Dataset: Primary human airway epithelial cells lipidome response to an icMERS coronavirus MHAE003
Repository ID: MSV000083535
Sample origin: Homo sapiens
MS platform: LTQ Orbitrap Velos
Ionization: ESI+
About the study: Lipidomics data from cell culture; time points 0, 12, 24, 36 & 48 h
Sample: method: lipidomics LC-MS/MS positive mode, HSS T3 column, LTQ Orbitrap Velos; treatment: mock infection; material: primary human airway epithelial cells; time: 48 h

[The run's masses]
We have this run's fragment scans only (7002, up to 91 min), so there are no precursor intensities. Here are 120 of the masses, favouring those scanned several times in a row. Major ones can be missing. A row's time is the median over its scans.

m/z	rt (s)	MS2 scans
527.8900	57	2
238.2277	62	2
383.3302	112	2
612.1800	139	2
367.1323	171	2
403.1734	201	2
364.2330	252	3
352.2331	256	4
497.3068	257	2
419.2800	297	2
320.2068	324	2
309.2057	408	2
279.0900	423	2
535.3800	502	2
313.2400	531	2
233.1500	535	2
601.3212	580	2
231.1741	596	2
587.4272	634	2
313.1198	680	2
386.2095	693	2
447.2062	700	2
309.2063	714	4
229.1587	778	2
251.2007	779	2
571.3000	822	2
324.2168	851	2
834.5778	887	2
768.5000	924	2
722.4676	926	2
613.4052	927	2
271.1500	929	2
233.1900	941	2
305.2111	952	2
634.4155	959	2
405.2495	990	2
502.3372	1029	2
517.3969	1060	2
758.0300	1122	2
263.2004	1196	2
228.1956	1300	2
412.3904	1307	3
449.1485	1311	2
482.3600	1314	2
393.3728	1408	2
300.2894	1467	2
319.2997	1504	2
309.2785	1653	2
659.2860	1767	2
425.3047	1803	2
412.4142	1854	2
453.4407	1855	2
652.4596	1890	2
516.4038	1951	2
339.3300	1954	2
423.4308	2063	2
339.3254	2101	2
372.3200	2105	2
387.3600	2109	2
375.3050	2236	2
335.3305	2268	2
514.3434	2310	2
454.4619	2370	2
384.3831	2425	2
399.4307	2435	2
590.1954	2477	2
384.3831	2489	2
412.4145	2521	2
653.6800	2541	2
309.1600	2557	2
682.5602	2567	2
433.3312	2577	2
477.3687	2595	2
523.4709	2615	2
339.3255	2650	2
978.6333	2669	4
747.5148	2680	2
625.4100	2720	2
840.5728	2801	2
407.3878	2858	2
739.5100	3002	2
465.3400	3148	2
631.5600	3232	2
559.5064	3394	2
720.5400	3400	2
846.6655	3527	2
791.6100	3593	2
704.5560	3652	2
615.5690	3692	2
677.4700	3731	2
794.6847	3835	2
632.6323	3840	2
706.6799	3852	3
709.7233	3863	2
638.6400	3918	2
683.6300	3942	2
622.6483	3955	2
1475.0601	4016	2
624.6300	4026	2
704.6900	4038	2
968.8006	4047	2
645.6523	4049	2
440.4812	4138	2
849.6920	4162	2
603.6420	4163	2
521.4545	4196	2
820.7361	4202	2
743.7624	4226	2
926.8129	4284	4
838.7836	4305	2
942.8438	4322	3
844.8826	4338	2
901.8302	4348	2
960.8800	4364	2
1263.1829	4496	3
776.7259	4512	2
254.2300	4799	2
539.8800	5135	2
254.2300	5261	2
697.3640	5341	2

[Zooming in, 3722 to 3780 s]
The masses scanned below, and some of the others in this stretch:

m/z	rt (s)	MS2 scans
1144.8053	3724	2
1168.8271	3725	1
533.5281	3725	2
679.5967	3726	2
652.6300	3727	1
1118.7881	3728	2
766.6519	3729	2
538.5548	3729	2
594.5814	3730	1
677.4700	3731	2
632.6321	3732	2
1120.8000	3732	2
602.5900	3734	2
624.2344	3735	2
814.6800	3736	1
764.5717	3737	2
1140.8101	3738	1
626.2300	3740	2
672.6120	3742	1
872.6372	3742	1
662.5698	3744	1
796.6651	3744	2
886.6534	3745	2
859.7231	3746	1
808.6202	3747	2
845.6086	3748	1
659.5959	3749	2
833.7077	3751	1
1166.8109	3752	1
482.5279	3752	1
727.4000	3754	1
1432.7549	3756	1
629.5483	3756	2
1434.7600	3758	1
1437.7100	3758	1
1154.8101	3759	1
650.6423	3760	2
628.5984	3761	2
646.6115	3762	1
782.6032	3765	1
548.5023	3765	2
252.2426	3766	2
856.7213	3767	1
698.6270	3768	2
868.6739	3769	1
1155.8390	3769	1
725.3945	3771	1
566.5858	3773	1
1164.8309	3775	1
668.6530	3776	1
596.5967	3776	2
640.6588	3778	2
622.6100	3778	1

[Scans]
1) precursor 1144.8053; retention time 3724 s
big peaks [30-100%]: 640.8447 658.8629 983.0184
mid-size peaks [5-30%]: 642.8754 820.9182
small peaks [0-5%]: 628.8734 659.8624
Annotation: Ion formula probably C62H114NO17+. A better scan would help confirm this. Some main peaks are unassigned, so the spectrum may be mixed.

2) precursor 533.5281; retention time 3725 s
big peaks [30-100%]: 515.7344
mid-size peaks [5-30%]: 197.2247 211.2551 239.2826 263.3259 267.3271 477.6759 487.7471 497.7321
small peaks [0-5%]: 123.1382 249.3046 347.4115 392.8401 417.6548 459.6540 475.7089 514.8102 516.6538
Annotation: Ion formula C36H69O2+; adduct and structure open. A better scan would help confirm this. Some main peaks are unassigned, so the spectrum may be mixed.

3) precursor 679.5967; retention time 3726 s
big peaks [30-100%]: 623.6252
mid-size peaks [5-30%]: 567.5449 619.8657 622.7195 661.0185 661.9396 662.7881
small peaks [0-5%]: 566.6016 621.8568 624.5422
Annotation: Reads as inorganic or metal-containing ion. Estimated probability 0.80.

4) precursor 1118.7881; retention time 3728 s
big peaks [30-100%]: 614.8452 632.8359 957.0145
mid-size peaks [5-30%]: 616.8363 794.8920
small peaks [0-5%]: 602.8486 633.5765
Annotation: Ion formula C60H112NO17+; adduct and structure open. A better scan would help confirm this. Some main peaks are unassigned, so the spectrum may be mixed.

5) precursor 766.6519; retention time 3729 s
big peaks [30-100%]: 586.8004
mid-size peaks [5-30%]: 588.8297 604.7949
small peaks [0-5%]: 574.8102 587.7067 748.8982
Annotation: Ion formula C46H88NO7+; adduct and structure open. A better scan would help confirm this. Some main peaks are unassigned, so the spectrum may be mixed.

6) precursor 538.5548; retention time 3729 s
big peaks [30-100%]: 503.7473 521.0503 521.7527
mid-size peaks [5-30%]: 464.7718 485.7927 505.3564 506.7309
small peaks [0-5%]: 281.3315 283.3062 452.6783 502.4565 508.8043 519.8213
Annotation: Ion formula probably C35H72NO2+. A better scan would help confirm this.

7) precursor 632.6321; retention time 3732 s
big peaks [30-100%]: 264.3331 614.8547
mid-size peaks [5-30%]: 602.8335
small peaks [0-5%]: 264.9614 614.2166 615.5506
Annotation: Ion formula C42H82NO2+; adduct and structure open. A better scan would help confirm this. Some main peaks are unassigned, so the spectrum may be mixed.

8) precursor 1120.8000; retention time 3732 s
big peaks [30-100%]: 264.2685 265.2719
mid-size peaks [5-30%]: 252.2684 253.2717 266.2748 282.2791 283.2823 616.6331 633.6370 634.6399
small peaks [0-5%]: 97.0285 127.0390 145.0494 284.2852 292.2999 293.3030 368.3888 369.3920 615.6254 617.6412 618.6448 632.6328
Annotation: [M+H-H2O]+ of C60H113NO18; a weak lead is CCCCCCCCCCCCCC=CC(O)C(COC1OC(CO)C(OC2OC(CO)C(OC3OC(CO)C(O)C(O)C3O)C(O)C2O)C(O)C1O)NC(=O)CCCCCCCCCCCCCCCCCCCCCCC or something close to it. The selected precursor is its M+2 isotope peak. Estimated probability 0.51.

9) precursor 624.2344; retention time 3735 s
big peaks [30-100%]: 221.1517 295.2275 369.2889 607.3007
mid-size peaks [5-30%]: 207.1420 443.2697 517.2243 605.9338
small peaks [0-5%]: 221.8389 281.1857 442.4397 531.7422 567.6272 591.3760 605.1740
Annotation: Reads as siloxane background ion. A better scan would help confirm this. Estimated probability 0.93.

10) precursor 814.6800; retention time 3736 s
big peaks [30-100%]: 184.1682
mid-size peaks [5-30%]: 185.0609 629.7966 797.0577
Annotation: Ion formula probably C46H93N3O6P+. A better scan would help confirm this.

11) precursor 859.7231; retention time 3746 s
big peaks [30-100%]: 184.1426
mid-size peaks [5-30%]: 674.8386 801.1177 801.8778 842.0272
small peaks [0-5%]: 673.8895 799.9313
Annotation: Ion formula probably C49H100N2O7P+. A better scan would help confirm this. Some main peaks are unassigned, so the spectrum may be mixed.

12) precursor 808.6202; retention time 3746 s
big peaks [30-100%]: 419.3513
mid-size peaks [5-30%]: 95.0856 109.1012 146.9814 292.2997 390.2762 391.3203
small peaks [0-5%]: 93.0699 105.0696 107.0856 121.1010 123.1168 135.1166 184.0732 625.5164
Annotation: Ion formula probably C47H87NO7P+. Estimated probability 0.83. Class: Glycerophospholipids.
Peaks:
  95.0856: C7H11+
  109.1012: C8H13+
  184.0732: C5H15NO4P+
  292.2997: C20H38N+
  390.2762: C20H41NO4P+
  391.3203: C25H43O3+
  419.3513: C27H47O3+

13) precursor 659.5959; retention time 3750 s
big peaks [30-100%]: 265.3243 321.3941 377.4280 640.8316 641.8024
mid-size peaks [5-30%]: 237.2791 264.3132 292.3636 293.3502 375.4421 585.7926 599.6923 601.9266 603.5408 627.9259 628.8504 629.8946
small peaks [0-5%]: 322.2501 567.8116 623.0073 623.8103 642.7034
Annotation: Ion formula C43H79O4+; adduct and structure open. A better scan would help confirm this.

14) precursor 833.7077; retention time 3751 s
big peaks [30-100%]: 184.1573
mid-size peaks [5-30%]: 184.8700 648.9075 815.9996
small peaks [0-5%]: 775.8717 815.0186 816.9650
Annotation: Likely formula C47H97N2O7P ([M+H]+, ion C47H98N2O7P+). A better scan would help confirm this. Estimated probability 0.83.

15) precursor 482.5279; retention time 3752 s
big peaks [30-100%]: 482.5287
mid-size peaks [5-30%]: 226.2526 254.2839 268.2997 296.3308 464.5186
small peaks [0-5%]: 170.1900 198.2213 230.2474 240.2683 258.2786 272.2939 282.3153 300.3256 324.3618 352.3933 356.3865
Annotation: Likely formula C32H67NO ([M+H]+, ion C32H68NO+). Estimated probability 0.95. Class: Organonitrogen compounds.
Possible structures for C32H67NO [M+H]+ (probability):
  CCCCCCCCCCCCCCCCCC[NH+]([O-])CCCCCCCCCCCCCC (in silico) 0.07
  N,N-dihexadecylhydroxylamine, CCCCCCCCCCCCCCCCN(O)CCCCCCCCCCCCCCCC 0.06
  something else 0.87
Peaks:
  170.1900: C11H24N+
  198.2213: C13H28N+
  226.2526: C15H32N+
  230.2474: C14H32NO+
  240.2683: C16H34N+
  254.2839: C17H36N+
  258.2786: C16H36NO+
  268.2997: C18H38N+
  272.2939: C17H38NO+
  282.3153: C19H40N+
  296.3308: C20H42N+
  300.3256: C19H42NO+
  324.3618: C22H46N+
  352.3933: C24H50N+
  356.3865: C23H50NO+
  464.5186: C32H66N+
  482.5287: precursor

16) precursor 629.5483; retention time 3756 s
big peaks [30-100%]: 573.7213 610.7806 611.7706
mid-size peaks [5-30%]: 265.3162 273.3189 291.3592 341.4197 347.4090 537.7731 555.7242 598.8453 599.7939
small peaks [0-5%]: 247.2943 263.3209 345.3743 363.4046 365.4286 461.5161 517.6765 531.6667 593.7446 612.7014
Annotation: Reads as inorganic or metal-containing ion. A better scan would help confirm this. Estimated probability 0.78.

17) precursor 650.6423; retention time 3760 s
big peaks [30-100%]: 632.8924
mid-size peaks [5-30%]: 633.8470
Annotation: Ion formula C42H84NO3+; adduct and structure open. A better scan would help confirm this. Some main peaks are unassigned, so the spectrum may be mixed.

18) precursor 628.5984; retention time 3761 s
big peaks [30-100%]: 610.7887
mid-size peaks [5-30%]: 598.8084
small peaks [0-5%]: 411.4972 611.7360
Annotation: Ion formula C42H78NO2+; adduct and structure open. A better scan would help confirm this. Some main peaks are unassigned, so the spectrum may be mixed.

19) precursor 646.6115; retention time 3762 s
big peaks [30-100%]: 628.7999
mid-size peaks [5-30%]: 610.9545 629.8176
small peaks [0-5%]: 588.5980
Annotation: Ion formula C42H80NO3+; adduct and structure open. A better scan would help confirm this. Some main peaks are unassigned, so the spectrum may be mixed.

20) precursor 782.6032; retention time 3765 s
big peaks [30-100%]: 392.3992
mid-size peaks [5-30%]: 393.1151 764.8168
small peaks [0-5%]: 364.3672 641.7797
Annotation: A weak lead: PE 40:2, C45H86NO8P, [M+H-H2O]+. Estimated probability 0.51.

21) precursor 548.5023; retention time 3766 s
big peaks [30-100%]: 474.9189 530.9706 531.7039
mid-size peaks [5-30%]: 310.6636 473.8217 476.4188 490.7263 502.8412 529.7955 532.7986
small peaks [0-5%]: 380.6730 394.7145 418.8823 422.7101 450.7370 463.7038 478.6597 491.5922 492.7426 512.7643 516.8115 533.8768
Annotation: Ion formula probably C35H66NO3+. A better scan would help confirm this. Some main peaks are unassigned, so the spectrum may be mixed.

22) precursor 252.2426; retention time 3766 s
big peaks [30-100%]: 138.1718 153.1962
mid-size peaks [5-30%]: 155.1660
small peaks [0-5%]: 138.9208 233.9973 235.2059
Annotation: Ion formula C15H30N3+; adduct and structure open. A better scan would help confirm this. Some main peaks are unassigned, so the spectrum may be mixed.

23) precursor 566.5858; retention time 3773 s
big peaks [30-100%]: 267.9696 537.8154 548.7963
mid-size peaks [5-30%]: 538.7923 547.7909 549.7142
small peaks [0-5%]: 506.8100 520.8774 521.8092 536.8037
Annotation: Ion formula probably C37H76NO2+.

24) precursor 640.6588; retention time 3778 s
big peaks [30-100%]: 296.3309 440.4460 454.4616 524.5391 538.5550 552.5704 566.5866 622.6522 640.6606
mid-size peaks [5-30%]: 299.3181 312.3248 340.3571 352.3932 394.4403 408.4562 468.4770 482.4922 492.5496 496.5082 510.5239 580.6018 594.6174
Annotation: Precursor loses H2O to 622.6522, C2H6O to 594.6174. Ranked ion formulas (unconfirmed): C41H86NO3+ 0.52. If C41H86NO3+: peaks explained: 622.6522 C41H84NO2+, 594.6174 C39H80NO2+, 580.6018 C38H78NO2+, 566.5866 C37H76NO2+, 552.5704 C36H74NO2+, 538.5550 C35H72NO2+, 524.5391 C34H70NO2+, 510.5239 C33H68NO2+, 496.5082 C32H66NO2+, 492.5496 C34H70N+, 482.4922 C31H64NO2+, 468.4770 C30H62NO2+, 454.4616 C29H60NO2+, 440.4460 C28H58NO2+, 408.4562 C28H58N+, 394.4403 C27H56N+, 352.3932 C24H50N+, 340.3571 C22H46NO+, 312.3248 C20H42NO+, 296.3309 C20H42N+. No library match.

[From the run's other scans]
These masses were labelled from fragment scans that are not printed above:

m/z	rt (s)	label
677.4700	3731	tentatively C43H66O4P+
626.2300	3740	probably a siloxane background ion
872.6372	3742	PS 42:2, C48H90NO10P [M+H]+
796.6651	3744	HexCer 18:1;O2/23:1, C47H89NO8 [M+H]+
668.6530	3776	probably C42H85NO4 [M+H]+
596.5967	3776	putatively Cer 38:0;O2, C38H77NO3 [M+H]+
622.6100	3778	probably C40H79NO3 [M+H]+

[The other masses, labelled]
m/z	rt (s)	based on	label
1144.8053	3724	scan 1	tentatively C62H114NO17+ (the spectrum may be mixed)
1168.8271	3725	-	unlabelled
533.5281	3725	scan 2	probably C36H69O2+ (the spectrum may be mixed)
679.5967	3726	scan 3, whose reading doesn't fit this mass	unlabelled
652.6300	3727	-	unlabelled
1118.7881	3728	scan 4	probably C60H112NO17+ (the spectrum may be mixed)
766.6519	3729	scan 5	probably C46H88NO7+ (the spectrum may be mixed)
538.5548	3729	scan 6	tentatively C35H72NO2+
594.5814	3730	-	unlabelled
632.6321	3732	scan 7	probably C42H82NO2+ (the spectrum may be mixed)
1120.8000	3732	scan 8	perhaps an isotope peak of C60H112NO17+
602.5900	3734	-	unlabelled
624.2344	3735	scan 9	probably a siloxane background ion
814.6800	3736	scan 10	tentatively C46H93N3O6P+
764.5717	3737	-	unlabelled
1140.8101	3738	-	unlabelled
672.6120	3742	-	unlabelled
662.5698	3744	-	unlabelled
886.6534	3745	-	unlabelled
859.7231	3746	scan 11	tentatively C49H100N2O7P+ (the spectrum may be mixed)
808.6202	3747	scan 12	tentatively C47H87NO7P+
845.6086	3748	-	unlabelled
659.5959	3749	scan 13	probably C43H79O4+
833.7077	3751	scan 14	probably C47H97N2O7P [M+H]+
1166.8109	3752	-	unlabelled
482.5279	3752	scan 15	probably C32H67NO [M+H]+
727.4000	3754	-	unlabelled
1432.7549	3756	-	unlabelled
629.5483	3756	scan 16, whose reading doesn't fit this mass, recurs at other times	unlabelled (perhaps background, or a peak's tail)
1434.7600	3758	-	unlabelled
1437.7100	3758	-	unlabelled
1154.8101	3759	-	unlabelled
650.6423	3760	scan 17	probably C42H84NO3+ (the spectrum may be mixed)
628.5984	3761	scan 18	probably C42H78NO2+ (the spectrum may be mixed)
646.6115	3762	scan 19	probably C42H80NO3+ (the spectrum may be mixed)
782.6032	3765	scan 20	tentatively PE 40:2, C45H86NO8P [M+H-H2O]+
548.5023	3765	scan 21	tentatively C35H66NO3+ (the spectrum may be mixed)
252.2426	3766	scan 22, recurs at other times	probably C15H30N3+ (the spectrum may be mixed) (perhaps background, or a peak's tail)
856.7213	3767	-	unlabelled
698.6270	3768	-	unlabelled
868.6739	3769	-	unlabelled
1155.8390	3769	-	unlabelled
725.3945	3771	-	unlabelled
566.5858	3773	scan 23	tentatively C37H76NO2+
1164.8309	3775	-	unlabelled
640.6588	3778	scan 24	unlabelled